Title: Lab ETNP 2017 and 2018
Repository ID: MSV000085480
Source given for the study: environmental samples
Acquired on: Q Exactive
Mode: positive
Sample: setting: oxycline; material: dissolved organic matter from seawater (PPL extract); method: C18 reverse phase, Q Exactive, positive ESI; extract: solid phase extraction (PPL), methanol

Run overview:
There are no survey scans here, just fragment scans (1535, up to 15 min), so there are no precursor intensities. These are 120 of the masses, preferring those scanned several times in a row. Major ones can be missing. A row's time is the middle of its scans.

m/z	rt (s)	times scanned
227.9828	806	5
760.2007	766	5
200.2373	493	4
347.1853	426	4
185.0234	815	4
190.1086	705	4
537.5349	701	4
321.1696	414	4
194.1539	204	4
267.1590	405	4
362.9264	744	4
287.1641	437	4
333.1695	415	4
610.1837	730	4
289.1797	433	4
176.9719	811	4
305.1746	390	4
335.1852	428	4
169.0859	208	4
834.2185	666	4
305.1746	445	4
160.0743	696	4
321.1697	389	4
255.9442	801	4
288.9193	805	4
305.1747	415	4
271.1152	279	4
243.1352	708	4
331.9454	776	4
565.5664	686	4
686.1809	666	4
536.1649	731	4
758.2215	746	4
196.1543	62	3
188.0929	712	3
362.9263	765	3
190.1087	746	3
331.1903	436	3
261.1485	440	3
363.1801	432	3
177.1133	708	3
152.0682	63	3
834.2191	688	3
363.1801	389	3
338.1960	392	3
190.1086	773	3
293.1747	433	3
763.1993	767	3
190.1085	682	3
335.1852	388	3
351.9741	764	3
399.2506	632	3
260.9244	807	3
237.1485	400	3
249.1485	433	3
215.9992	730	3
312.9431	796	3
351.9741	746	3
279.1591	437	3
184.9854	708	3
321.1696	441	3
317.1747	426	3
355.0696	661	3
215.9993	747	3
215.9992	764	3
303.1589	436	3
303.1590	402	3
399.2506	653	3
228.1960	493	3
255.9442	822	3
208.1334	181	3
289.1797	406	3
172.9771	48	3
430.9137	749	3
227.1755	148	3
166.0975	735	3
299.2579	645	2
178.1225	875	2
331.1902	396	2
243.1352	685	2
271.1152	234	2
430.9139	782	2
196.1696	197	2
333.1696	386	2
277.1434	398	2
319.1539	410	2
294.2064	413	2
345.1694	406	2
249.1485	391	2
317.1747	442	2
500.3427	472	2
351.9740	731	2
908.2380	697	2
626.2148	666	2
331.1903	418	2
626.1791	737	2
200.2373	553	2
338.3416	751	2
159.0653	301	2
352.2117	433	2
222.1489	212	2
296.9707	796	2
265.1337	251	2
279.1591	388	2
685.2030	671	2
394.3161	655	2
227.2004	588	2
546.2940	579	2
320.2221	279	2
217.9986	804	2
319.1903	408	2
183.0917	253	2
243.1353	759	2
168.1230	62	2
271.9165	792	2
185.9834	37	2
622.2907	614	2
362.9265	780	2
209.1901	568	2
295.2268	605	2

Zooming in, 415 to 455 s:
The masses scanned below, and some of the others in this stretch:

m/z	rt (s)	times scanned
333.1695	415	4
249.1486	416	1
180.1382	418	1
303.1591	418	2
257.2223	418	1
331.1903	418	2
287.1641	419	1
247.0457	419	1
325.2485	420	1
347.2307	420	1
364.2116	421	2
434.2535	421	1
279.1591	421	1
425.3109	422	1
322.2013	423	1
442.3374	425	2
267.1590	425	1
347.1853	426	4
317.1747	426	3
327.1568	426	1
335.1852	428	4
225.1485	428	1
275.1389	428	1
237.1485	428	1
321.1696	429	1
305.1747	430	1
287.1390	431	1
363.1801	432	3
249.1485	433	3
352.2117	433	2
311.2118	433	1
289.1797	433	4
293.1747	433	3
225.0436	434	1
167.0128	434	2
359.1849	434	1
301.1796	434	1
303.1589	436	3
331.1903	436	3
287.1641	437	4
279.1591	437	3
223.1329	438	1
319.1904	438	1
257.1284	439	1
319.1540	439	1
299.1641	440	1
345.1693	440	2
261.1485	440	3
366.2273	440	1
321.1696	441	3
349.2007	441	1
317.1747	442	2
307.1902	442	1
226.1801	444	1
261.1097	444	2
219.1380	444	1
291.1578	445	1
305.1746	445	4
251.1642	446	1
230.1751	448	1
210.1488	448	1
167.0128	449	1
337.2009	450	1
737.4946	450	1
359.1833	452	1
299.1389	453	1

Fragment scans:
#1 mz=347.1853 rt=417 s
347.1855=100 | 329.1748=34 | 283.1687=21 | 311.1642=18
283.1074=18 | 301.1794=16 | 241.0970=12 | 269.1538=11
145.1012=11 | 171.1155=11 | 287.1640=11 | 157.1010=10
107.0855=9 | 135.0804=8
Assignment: The ion is C20H27O5+.
Assigned peaks: 107.0855 C8H11+; 135.0804 C9H11O+; 145.1012 C11H13+; 157.1010 C12H13+; 269.1538 C18H21O2+ (C2H6O3 lost); 283.1687 C19H23O2+ (CH2O2 + H2O lost); 287.1640 C18H23O3+ (C2H4O2 lost); 301.1794 C19H25O3+ (CH2O2 lost); 311.1642 C20H23O3+ (2 H2O lost); 329.1748 C20H25O4+ (H2O lost); 347.1855 C20H27O5+ precursor

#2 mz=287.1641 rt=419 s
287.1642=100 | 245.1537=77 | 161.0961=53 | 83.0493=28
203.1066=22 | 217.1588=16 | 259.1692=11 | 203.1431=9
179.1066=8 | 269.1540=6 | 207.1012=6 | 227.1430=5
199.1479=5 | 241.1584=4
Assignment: The ion is C18H23O3+.
Assigned peaks: 83.0493 C5H7O+; 161.0961 C11H13O+; 179.1066 C11H15O2+; 199.1479 C15H19+ (C3H4O3 lost); 203.1066 C13H15O2+ (C5H8O lost); 203.1431 C14H19O+ (C4H4O2 lost); 207.1012 C12H15O3+ (C6H8 lost); 217.1588 C15H21O+ (C3H2O2 lost); 227.1430 C16H19O+ (C2H4O2 lost); 241.1584 C17H21O+ (CH2O2 lost); 245.1537 C16H21O2+ (C2H2O lost); 259.1692 C17H23O2+ (CO lost); 269.1540 C18H21O2+ (H2O lost); 287.1642 C18H23O3+ precursor

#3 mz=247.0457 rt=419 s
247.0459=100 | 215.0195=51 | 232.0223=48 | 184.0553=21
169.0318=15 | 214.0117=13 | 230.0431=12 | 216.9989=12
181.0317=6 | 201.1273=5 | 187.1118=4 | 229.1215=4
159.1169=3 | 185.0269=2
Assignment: Likely formula C10H14O3S2 ([M+H]+, ion C10H15O3S2+).
Assigned peaks: 169.0318 C8H9O2S+ (C2H6OS lost); 181.0317 C9H9O2S+; 184.0553 C9H12O2S+•; 185.0269 C8H9O3S+ (C2H6S lost); 214.0117 C9H10O2S2+•; 215.0195 C9H11O2S2+ (CH4O lost); 216.9989 C8H9O3S2+ (C2H6 lost); 230.0431 C10H14O2S2+•; 232.0223 C9H12O3S2+•; 247.0459 C10H15O3S2+ precursor
Ranked candidates for C10H14O3S2 [M+H]+: COc1cc([S+](C)[O-])c(OC)cc1SC (in silico): 0.16; not listed: 0.84

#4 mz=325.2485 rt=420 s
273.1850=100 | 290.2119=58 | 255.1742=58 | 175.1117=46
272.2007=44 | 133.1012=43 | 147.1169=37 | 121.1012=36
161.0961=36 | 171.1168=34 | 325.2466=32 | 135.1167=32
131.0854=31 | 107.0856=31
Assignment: Likely formula C18H32N2O3 ([M+H]+, ion C18H33N2O3+). This scan alone may not settle the call.
Assigned peaks: 107.0856 C8H11+; 121.1012 C9H13+; 131.0854 C10H11+; 133.1012 C10H13+; 135.1167 C10H15+; 147.1169 C11H15+; 161.0961 C11H13O+; 171.1168 C13H15+; 175.1117 C12H15O+; 272.2007 C18H26NO+ (2 H2O + NH3 lost); 290.2119 C18H28NO2+ (H2O + NH3 lost); 325.2466 C18H33N2O3+ precursor

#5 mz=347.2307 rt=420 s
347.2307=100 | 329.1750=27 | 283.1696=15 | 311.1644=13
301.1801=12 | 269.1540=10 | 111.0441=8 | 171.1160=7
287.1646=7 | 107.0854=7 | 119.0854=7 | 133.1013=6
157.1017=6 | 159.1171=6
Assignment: Appears at about the same time as scan 4, and together they fit one molecule, C18H32N2O3, as [M+H]+ there and [M+Na]+ here. Without that clue: Fragments with one fitting formula: 133.1013 C10H13+, 119.0854 C9H11+, 111.0441 C6H7O2+, 107.0854 C8H11+.

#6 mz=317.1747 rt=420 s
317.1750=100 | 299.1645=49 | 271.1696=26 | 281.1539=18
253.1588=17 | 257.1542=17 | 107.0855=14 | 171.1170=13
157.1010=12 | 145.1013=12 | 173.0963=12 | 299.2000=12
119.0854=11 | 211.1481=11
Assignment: The ion is C19H25O4+.
Assigned peaks: 107.0855 C8H11+; 119.0854 C9H11+; 145.1013 C11H13+; 157.1010 C12H13+; 171.1170 C13H15+; 173.0963 C12H13O+; 211.1481 C16H19+; 253.1588 C18H21O+ (CH2O2 + H2O lost); 257.1542 C17H21O2+ (C2H4O2 lost); 271.1696 C18H23O2+ (CH2O2 lost); 281.1539 C19H21O2+ (2 H2O lost); 299.1645 C19H23O3+ (H2O lost); 317.1750 C19H25O4+ precursor

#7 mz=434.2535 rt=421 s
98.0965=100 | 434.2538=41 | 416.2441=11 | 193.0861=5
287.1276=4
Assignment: Likely formula C24H35NO6 ([M+H]+, ion C24H36NO6+).
Assigned peaks: 98.0965 C6H12N+; 193.0861 C11H13O3+; 287.1276 C17H19O4+; 416.2441 C24H34NO5+ (H2O lost); 434.2538 C24H36NO6+ precursor
Ranked candidates for C24H35NO6 [M+H]+: CC1=CC2OC(=O)C(CN3CCCCC3)C2C(OC(=O)C(C)C)CC(C)(O)C=CC1=O: 0.11; not listed: 0.89

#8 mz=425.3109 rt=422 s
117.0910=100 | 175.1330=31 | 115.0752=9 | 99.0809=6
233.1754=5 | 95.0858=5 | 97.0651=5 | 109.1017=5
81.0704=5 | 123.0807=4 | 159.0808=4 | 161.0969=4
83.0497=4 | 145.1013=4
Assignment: Likely PPG (7), CC(O)COC(C)COC(C)COC(C)COC(C)COC(C)COC(C)CO or a close isomer (C21H44O8, [M+H]+).
Assigned peaks: 81.0704 C6H9+; 83.0497 C5H7O+; 95.0858 C7H11+; 97.0651 C6H9O+; 99.0809 C6H11O+; 109.1017 C8H13+; 115.0752 C6H11O2+; 117.0910 C6H13O2+; 123.0807 C8H11O+; 145.1013 C11H13+; 159.0808 C11H11O+; 161.0969 C11H13O+; 175.1330 C9H19O3+; 233.1754 C12H25O4+
Ranked candidates for C21H44O8 [M+H]+: PPG (7), CC(O)COC(C)COC(C)COC(C)COC(C)COC(C)COC(C)CO: 0.16; OCCCOCCCOCCCOCCCOCCCOCCCOCCCO: 0.05; CC(O)COCC(C)OCC(C)OCC(C)OCC(C)OCC(C)OCC(C)O: 0.04; not listed: 0.75

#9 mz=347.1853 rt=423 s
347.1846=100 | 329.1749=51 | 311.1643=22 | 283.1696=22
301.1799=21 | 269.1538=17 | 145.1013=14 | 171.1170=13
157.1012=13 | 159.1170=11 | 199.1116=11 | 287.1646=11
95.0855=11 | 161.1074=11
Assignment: The ion is C20H27O5+.
Assigned peaks: 95.0855 C7H11+; 145.1013 C11H13+; 157.1012 C12H13+; 159.1170 C12H15+; 171.1170 C13H15+; 199.1116 C14H15O+; 269.1538 C18H21O2+ (C2H6O3 lost); 283.1696 C19H23O2+ (CH2O2 + H2O lost); 287.1646 C18H23O3+ (C2H4O2 lost); 301.1799 C19H25O3+ (CH2O2 lost); 311.1643 C20H23O3+ (2 H2O lost); 329.1749 C20H25O4+ (H2O lost); 347.1846 C20H27O5+ precursor

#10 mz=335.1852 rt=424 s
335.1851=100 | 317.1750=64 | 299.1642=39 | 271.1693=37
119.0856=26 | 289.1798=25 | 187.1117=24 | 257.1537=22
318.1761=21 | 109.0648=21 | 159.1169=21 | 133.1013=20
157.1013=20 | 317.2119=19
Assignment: The ion is C19H27O5+.
Assigned peaks: 109.0648 C7H9O+; 119.0856 C9H11+; 133.1013 C10H13+; 157.1013 C12H13+; 159.1169 C12H15+; 187.1117 C13H15O+; 257.1537 C17H21O2+ (C2H6O3 lost); 271.1693 C18H23O2+ (CH2O2 + H2O lost); 289.1798 C18H25O3+ (CH2O2 lost); 299.1642 C19H23O3+ (2 H2O lost); 317.1750 C19H25O4+ (H2O lost); 335.1851 C19H27O5+ precursor

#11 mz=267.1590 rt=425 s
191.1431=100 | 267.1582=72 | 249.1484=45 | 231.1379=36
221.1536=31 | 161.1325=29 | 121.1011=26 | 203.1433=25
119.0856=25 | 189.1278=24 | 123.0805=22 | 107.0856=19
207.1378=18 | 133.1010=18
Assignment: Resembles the [M+H]+ spectrum of a known compound (CC(C(=O)O)=C1CCC2(C)CCC(=O)C(C)C2C1=O, m/z 265.1434); the precursor differs by +H2. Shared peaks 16, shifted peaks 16. So [M+H]+ of C15H22O4. The link is tentative.
Assigned peaks: 107.0856 C8H11+; 119.0856 C9H11+; 121.1011 C9H13+; 123.0805 C8H11O+; 133.1010 C10H13+; 161.1325 C12H17+; 191.1431 C13H19O+ (C2H4O3 lost); 203.1433 C14H19O+ (CH2O2 + H2O lost); 207.1378 C13H19O2+ (C2H4O2 lost); 221.1536 C14H21O2+ (CH2O2 lost); 231.1379 C15H19O2+ (2 H2O lost); 249.1484 C15H21O3+ (H2O lost); 267.1582 C15H23O4+ precursor

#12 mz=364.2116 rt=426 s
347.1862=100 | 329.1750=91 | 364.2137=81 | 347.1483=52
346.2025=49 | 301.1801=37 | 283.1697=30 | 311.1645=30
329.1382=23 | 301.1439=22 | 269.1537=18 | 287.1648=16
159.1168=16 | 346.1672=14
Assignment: The ion is C20H30NO5+.
Assigned peaks: 159.1168 C12H15+; 269.1537 C18H21O2+; 283.1697 C19H23O2+; 287.1648 C18H23O3+ (C2H7NO2 lost); 301.1439 C18H21O4+; 301.1801 C19H25O3+ (CH5NO2 lost); 311.1645 C20H23O3+ (2 H2O + NH3 lost); 329.1750 C20H25O4+ (H2O + NH3 lost); 346.2025 C20H28NO4+ (H2O lost); 347.1862 C20H27O5+ (NH3 lost); 364.2137 C20H30NO5+ precursor

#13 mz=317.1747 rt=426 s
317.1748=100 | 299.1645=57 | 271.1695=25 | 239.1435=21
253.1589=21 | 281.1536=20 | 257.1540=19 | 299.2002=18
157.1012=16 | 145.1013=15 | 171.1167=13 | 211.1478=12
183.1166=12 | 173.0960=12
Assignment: The ion is C19H25O4+.
Assigned peaks: 145.1013 C11H13+; 157.1012 C12H13+; 171.1167 C13H15+; 173.0960 C12H13O+; 183.1166 C14H15+; 211.1478 C16H19+; 239.1435 C17H19O+ (C2H6O3 lost); 253.1589 C18H21O+ (CH2O2 + H2O lost); 257.1540 C17H21O2+ (C2H4O2 lost); 271.1695 C18H23O2+ (CH2O2 lost); 281.1536 C19H21O2+ (2 H2O lost); 299.1645 C19H23O3+ (H2O lost); 317.1748 C19H25O4+ precursor

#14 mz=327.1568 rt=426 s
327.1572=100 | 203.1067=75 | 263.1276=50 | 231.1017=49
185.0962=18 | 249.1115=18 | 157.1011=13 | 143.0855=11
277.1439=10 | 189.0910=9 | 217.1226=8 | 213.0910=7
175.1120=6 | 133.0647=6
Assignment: Tentative composition C18H24NaO4+. This ion alone may not settle the call.
Assigned peaks: 133.0647 C9H9O+; 143.0855 C11H11+; 157.1011 C12H13+; 175.1120 C12H15O+; 185.0962 C13H13O+; 189.0910 C12H13O2+; 203.1067 C13H15O2+; 213.0910 C14H13O2+; 217.1226 C14H17O2+; 231.1017 C14H15O3+ (C4H9NaO lost); 249.1115 C14H17O4+ (C4H7Na lost); 263.1276 C15H19O4+ (C3H5Na lost); 277.1439 C16H21O4+ (C2H3Na lost); 327.1572 C18H24NaO4+ precursor

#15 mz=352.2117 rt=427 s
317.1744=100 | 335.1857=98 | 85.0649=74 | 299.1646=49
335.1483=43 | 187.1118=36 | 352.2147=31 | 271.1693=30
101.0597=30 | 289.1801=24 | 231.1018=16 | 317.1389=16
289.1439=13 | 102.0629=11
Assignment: The ion is C19H30NO5+.
Assigned peaks: 85.0649 C5H9O+; 101.0597 C5H9O2+; 187.1118 C13H15O+; 271.1693 C18H23O2+; 289.1439 C17H21O4+; 289.1801 C18H25O3+ (CH5NO2 lost); 299.1646 C19H23O3+ (2 H2O + NH3 lost); 317.1744 C19H25O4+ (H2O + NH3 lost); 335.1857 C19H27O5+ (NH3 lost); 352.2147 C19H30NO5+ precursor

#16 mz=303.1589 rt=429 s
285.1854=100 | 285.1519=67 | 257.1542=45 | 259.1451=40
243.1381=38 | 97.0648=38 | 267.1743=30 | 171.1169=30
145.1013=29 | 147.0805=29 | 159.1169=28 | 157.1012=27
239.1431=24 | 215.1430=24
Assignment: Losses from the precursor: CH2O2 to 257.1542, C2H4O2 to 243.1381, C5H8O4 to 171.1169, C6H10O4 to 157.1012. Fragments with one fitting formula: 171.1169 C13H15+, 159.1169 C12H15+, 157.1012 C12H13+, 145.1013 C11H13+, 97.0648 C6H9O+.

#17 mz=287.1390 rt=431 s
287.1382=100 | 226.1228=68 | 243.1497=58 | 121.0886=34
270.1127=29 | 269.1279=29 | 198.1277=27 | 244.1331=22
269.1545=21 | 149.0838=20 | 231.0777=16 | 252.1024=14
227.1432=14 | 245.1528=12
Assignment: Likely formula C16H18N2O3 ([M+H]+, ion C16H19N2O3+).
Assigned peaks: 121.0886 C8H11N+•; 149.0838 C9H11NO+•; 198.1277 C14H16N+ (C2H3NO3 lost); 226.1228 C15H16NO+ (CH3NO2 lost); 243.1497 C15H19N2O+ (CO2 lost); 244.1331 C15H18NO2+ (HNCO lost); 252.1024 C16H14NO2+ (H2O + NH3 lost); 269.1279 C16H17N2O2+ (H2O lost); 270.1127 C16H16NO3+ (NH3 lost); 287.1382 C16H19N2O3+ precursor

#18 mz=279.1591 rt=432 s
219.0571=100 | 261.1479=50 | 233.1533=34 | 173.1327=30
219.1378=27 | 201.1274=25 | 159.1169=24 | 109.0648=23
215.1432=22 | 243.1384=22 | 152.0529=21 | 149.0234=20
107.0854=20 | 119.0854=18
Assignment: Likely formula C16H22O4 ([M+H]+, ion C16H23O4+).
Assigned peaks: 107.0854 C8H11+; 109.0648 C7H9O+; 119.0854 C9H11+; 149.0234 C8H5O3+; 159.1169 C12H15+; 173.1327 C13H17+; 201.1274 C14H17O+ (C2H6O3 lost); 215.1432 C15H19O+ (CH2O2 + H2O lost); 219.1378 C14H19O2+ (C2H4O2 lost); 233.1533 C15H21O2+ (CH2O2 lost); 243.1384 C16H19O2+ (2 H2O lost); 261.1479 C16H21O3+ (H2O lost)

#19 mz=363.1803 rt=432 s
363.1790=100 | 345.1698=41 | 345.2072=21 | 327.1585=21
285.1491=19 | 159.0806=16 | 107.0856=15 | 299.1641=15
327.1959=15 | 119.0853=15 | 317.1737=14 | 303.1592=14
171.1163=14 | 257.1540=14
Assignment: Likely formula C20H26O6 ([M+H]+, ion C20H27O6+).
Assigned peaks: 107.0856 C8H11+; 119.0853 C9H11+; 159.0806 C11H11O+; 171.1163 C13H15+; 257.1540 C17H21O2+; 285.1491 C18H21O3+ (C2H6O3 lost); 299.1641 C19H23O3+ (CH2O2 + H2O lost); 303.1592 C18H23O4+ (C2H4O2 lost); 317.1737 C19H25O4+ (CH2O2 lost); 327.1585 C20H23O4+ (2 H2O lost); 345.1698 C20H25O5+ (H2O lost); 363.1790 C20H27O6+ precursor

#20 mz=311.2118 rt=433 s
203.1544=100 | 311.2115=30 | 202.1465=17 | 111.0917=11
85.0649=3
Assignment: Tentative composition C20H27N2O+.
Assigned peaks: 111.0917 C6H11N2+; 202.1465 C13H18N2+•; 203.1544 C13H19N2+; 311.2115 C20H27N2O+ precursor

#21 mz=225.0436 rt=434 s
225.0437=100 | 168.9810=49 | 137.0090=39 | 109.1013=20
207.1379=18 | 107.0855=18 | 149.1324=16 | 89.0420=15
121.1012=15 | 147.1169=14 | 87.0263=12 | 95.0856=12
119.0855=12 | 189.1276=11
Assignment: Losses from the precursor: C4H8 to 168.9810.

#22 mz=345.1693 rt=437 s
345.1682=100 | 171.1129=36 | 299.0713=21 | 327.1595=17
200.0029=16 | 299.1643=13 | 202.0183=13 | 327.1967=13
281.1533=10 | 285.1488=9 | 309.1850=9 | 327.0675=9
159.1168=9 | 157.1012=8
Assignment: The ion is C20H25O5+. This scan alone may not settle the call.
Assigned peaks: 157.1012 C12H13+; 159.1168 C12H15+; 281.1533 C19H21O2+ (CH2O2 + H2O lost); 285.1488 C18H21O3+ (C2H4O2 lost); 299.1643 C19H23O3+ (CH2O2 lost); 327.1595 C20H23O4+ (H2O lost); 345.1682 C20H25O5+ precursor

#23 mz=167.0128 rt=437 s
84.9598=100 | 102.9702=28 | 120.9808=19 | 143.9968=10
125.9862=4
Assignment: Likely inorganic or metal-containing ion.

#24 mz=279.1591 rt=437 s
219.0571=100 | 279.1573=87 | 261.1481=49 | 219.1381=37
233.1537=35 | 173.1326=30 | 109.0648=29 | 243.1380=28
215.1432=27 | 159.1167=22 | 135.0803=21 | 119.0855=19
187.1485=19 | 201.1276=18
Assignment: Likely formula C16H22O4 ([M+H]+, ion C16H23O4+).
Assigned peaks: 109.0648 C7H9O+; 119.0855 C9H11+; 135.0803 C9H11O+; 159.1167 C12H15+; 173.1326 C13H17+; 187.1485 C14H19+ (C2H4O4 lost); 201.1276 C14H17O+ (C2H6O3 lost); 215.1432 C15H19O+ (CH2O2 + H2O lost); 219.1381 C14H19O2+ (C2H4O2 lost); 233.1537 C15H21O2+ (CH2O2 lost); 243.1380 C16H19O2+ (2 H2O lost); 261.1481 C16H21O3+ (H2O lost); 279.1573 C16H23O4+ precursor

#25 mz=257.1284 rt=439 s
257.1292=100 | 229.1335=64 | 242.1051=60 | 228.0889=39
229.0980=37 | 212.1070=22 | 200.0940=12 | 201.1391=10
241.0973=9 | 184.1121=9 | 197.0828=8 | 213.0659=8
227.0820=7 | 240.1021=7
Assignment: The ion is C15H17N2O2+.
Assigned peaks: 184.1121 C13H14N+ (C2H3NO2 lost); 197.0828 C13H11NO+•; 200.0940 C12H12N2O+•; 201.1391 C13H17N2+ (C2O2 lost); 212.1070 C14H14NO+ (CH3NO lost); 213.0659 C12H9N2O2+ (C3H8 lost); 227.0820 C13H11N2O2+ (C2H6 lost); 228.0889 C13H12N2O2+•; 229.0980 C13H13N2O2+ (C2H4 lost); 229.1335 C14H17N2O+ (CO lost); 240.1021 C15H14NO2+ (NH3 lost); 241.0973 C14H13N2O2+ (CH4 lost); 242.1051 C14H14N2O2+•; 257.1292 C15H17N2O2+ precursor

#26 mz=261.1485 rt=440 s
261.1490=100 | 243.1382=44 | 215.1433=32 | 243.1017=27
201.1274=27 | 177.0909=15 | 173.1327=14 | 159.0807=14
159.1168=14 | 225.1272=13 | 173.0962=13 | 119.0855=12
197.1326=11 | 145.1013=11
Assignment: Appears at about the same time as scan 18, and the two masses fit one molecule, C16H22O4, as [M+H]+ there and [M+H-H2O]+ here. So this ion is probably C16H21O3+.
Assigned peaks: 119.0855 C9H11+; 145.1013 C11H13+; 159.0807 C11H11O+; 159.1168 C12H15+; 173.0962 C12H13O+ (C4H8O2 lost); 173.1327 C13H17+ (C3H4O3 lost); 177.0909 C11H13O2+ (C5H8O lost); 197.1326 C15H17+ (CH2O2 + H2O lost); 201.1274 C14H17O+ (C2H4O2 lost); 215.1433 C15H19O+ (CH2O2 lost); 225.1272 C16H17O+ (2 H2O lost); 243.1382 C16H19O2+ (H2O lost); 261.1490 C16H21O3+ precursor

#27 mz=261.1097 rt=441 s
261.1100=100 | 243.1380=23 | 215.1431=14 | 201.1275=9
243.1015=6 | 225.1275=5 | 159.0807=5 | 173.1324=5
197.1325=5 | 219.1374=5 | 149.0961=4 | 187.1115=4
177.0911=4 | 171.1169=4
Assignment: Likely formula C13H18O4 ([M+Na]+, ion C13H18NaO4+).
Assigned peaks: 149.0961 C10H13O+; 159.0807 C11H11O+; 177.0911 C11H13O2+ (C2H5NaO2 lost); 187.1115 C13H15O+; 261.1100 C13H18NaO4+ precursor

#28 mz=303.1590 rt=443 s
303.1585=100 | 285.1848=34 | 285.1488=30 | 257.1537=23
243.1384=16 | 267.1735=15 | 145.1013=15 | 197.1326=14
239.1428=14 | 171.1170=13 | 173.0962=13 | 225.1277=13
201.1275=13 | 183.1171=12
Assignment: The ion is C18H23O4+.
Assigned peaks: 145.1013 C11H13+; 171.1170 C13H15+; 173.0962 C12H13O+; 183.1171 C14H15+; 197.1326 C15H17+; 201.1275 C14H17O+; 225.1277 C16H17O+ (C2H6O3 lost); 239.1428 C17H19O+ (CH2O2 + H2O lost); 243.1384 C16H19O2+ (C2H4O2 lost); 257.1537 C17H21O2+ (CH2O2 lost); 285.1488 C18H21O3+ (H2O lost); 303.1585 C18H23O4+ precursor

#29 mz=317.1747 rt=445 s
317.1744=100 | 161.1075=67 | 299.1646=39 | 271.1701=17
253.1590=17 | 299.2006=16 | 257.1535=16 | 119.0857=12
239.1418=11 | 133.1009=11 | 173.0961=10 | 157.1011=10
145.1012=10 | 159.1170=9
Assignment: Likely formula C19H24O4 ([M+H]+, ion C19H25O4+).
Assigned peaks: 119.0857 C9H11+; 133.1009 C10H13+; 145.1012 C11H13+; 157.1011 C12H13+; 159.1170 C12H15+; 173.0961 C12H13O+; 253.1590 C18H21O+ (CH2O2 + H2O lost); 257.1535 C17H21O2+ (C2H4O2 lost); 271.1701 C18H23O2+ (CH2O2 lost); 299.1646 C19H23O3+ (H2O lost); 317.1744 C19H25O4+ precursor

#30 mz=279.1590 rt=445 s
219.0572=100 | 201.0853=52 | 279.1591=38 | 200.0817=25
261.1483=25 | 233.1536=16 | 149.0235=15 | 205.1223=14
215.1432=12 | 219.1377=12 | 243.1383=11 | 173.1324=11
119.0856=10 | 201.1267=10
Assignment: The ion is C16H23O4+. This ion alone may not settle the call.

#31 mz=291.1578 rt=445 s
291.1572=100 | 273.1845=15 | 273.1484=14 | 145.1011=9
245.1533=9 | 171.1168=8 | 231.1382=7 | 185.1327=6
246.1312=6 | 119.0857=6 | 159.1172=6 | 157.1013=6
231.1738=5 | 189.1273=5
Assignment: Losses from the precursor: H2O to 273.1484, CH2O2 to 245.1533, C6H10O4 to 145.1011. Fragments with one fitting formula: 171.1168 C13H15+, 159.1172 C12H15+, 157.1013 C12H13+, 145.1011 C11H13+, 119.0857 C9H11+.

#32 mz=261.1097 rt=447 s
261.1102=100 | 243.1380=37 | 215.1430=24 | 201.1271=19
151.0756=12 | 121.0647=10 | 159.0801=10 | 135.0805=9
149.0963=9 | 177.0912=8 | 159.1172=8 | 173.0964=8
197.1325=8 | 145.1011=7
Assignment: Likely formula C13H18O4 ([M+Na]+, ion C13H18NaO4+).
Assigned peaks: 121.0647 C8H9O+; 135.0805 C9H11O+; 145.1011 C11H13+; 149.0963 C10H13O+; 151.0756 C9H11O2+; 159.0801 C11H11O+; 159.1172 C12H15+; 173.0964 C12H13O+; 177.0912 C11H13O2+ (C2H5NaO2 lost); 261.1102 C13H18NaO4+ precursor

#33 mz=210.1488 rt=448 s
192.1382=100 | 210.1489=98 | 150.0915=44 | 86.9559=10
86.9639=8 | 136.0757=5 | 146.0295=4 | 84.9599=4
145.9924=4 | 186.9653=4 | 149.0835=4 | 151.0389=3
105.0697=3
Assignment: Likely formula C12H19NO2 ([M+H]+, ion C12H20NO2+).
Assigned peaks: 136.0757 C8H10NO+ (C4H10O lost); 150.0915 C9H12NO+ (C3H8O lost); 192.1382 C12H18NO+ (H2O lost); 210.1489 C12H20NO2+ precursor

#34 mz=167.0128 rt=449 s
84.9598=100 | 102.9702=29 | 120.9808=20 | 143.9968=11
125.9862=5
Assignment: Likely inorganic or metal-containing ion.

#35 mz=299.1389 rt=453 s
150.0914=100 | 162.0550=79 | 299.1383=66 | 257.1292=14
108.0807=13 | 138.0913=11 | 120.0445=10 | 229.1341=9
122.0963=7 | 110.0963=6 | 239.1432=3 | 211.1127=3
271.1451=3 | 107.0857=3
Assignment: Losses from the precursor: C2H2O to 257.1292. Candidate ion formulas, none certain: C17H19N2O3+, score 0.78. If right, neutral C17H18N2O3, [M+H]+. Under C17H19N2O3+: assigned product ions: 257.1292 C15H17N2O2+, 229.1341 C14H17N2O+, 162.0550 C9H8NO2+, 150.0914 C9H12NO+, 138.0913 C8H12NO+, 122.0963 C8H12N+, 120.0445 C7H6NO+, 110.0963 C7H12N+, 108.0807 C7H10N+.

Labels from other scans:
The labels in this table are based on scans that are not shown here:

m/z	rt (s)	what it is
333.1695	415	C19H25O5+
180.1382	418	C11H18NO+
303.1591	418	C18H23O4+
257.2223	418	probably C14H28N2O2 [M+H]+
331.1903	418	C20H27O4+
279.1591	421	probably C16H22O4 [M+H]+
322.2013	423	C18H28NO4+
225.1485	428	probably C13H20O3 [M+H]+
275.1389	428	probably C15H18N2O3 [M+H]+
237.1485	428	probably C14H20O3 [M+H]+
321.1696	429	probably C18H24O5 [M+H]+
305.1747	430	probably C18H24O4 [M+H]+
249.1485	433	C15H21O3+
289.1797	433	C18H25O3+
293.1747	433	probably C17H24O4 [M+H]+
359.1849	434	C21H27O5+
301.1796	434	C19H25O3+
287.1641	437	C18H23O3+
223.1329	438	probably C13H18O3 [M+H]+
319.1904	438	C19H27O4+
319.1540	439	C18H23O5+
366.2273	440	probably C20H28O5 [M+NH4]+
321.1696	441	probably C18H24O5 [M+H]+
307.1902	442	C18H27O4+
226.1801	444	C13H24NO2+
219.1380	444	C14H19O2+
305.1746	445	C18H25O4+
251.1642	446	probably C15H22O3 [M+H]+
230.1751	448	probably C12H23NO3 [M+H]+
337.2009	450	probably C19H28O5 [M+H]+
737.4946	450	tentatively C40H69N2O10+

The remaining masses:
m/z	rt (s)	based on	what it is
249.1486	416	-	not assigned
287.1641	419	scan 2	C18H23O3+
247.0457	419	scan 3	probably C10H14O3S2 [M+H]+
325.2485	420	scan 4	probably C18H32N2O3 [M+H]+
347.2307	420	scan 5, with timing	probably [M+Na]+ of the molecule that gives 325.2485 (C18H32N2O3)
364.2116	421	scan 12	C20H30NO5+
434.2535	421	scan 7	probably C24H35NO6 [M+H]+
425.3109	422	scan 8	likely PPG (7) or an isomer, C21H44O8 [M+H]+, usually a lab contaminant
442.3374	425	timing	probably [M+NH4]+ of the molecule that gives 425.3109 (likely PPG (7) or an isomer), usually a lab contaminant
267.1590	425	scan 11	probably C15H22O4 [M+H]+
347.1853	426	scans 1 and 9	C20H27O5+
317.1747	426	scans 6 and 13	C19H25O4+
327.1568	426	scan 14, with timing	probably [M+Na]+ of the molecule that gives 305.1747 (C18H24O4)
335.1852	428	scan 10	C19H27O5+
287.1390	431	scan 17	probably C16H18N2O3 [M+H]+
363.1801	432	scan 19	probably C20H26O6 [M+H]+
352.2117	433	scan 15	C19H30NO5+
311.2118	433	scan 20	tentatively C20H27N2O+
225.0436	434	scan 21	not assigned
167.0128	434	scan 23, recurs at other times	probably an inorganic or metal-containing ion (perhaps background, or a peak's tail)
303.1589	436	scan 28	C18H23O4+
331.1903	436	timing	probably [M+H-H2O]+ of the molecule that gives 366.2273 (C20H28O5)
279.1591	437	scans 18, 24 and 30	probably C16H22O4 [M+H]+
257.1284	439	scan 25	C15H17N2O2+
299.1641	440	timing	probably [M+H-H2O]+ of the molecule that gives 317.1747 (C19H24O4)
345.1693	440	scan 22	probably C20H25O5+
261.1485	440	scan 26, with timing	probably [M+H-H2O]+ of the molecule that gives 279.1591 (C16H22O4)
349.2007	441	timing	probably [M+H]+ of the molecule that gives 366.2273 (C20H28O5)
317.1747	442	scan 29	probably C19H24O4 [M+H]+
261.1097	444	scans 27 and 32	probably C13H18O4 [M+Na]+
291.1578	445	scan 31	not assigned
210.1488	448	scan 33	probably C12H19NO2 [M+H]+
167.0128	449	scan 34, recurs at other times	probably an inorganic or metal-containing ion (perhaps background, or a peak's tail)
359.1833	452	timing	probably [M+Na]+ of the molecule that gives 337.2009 (C19H28O5)
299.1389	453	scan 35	not assigned

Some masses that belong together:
- At 420 s, 2 masses probably come from one molecule, C18H32N2O3: 325.2485 [M+H]+ and 347.2307 [M+Na]+.
- At 422 s, 2 masses probably come from one molecule, likely PPG (7) or an isomer (C21H44O8), usually a lab contaminant: 425.3109 [M+H]+ and 442.3374 [M+NH4]+.
- At 430 s, 2 masses probably come from one molecule, C18H24O4: 305.1747 [M+H]+ and 327.1568 [M+Na]+.
- At 437 s, 2 masses probably come from one molecule, C16H22O4: 279.1591 [M+H]+ and 261.1485 [M+H-H2O]+.
- At 440 s, 3 masses probably come from one molecule, C20H28O5: 366.2273 [M+NH4]+, 349.2007 [M+H]+ and 331.1903 [M+H-H2O]+.
- At 442 s, 2 masses probably come from one molecule, C19H24O4: 317.1747 [M+H]+ and 299.1641 [M+H-H2O]+.
- At 450 s, 2 masses probably come from one molecule, C19H28O5: 337.2009 [M+H]+ and 359.1833 [M+Na]+.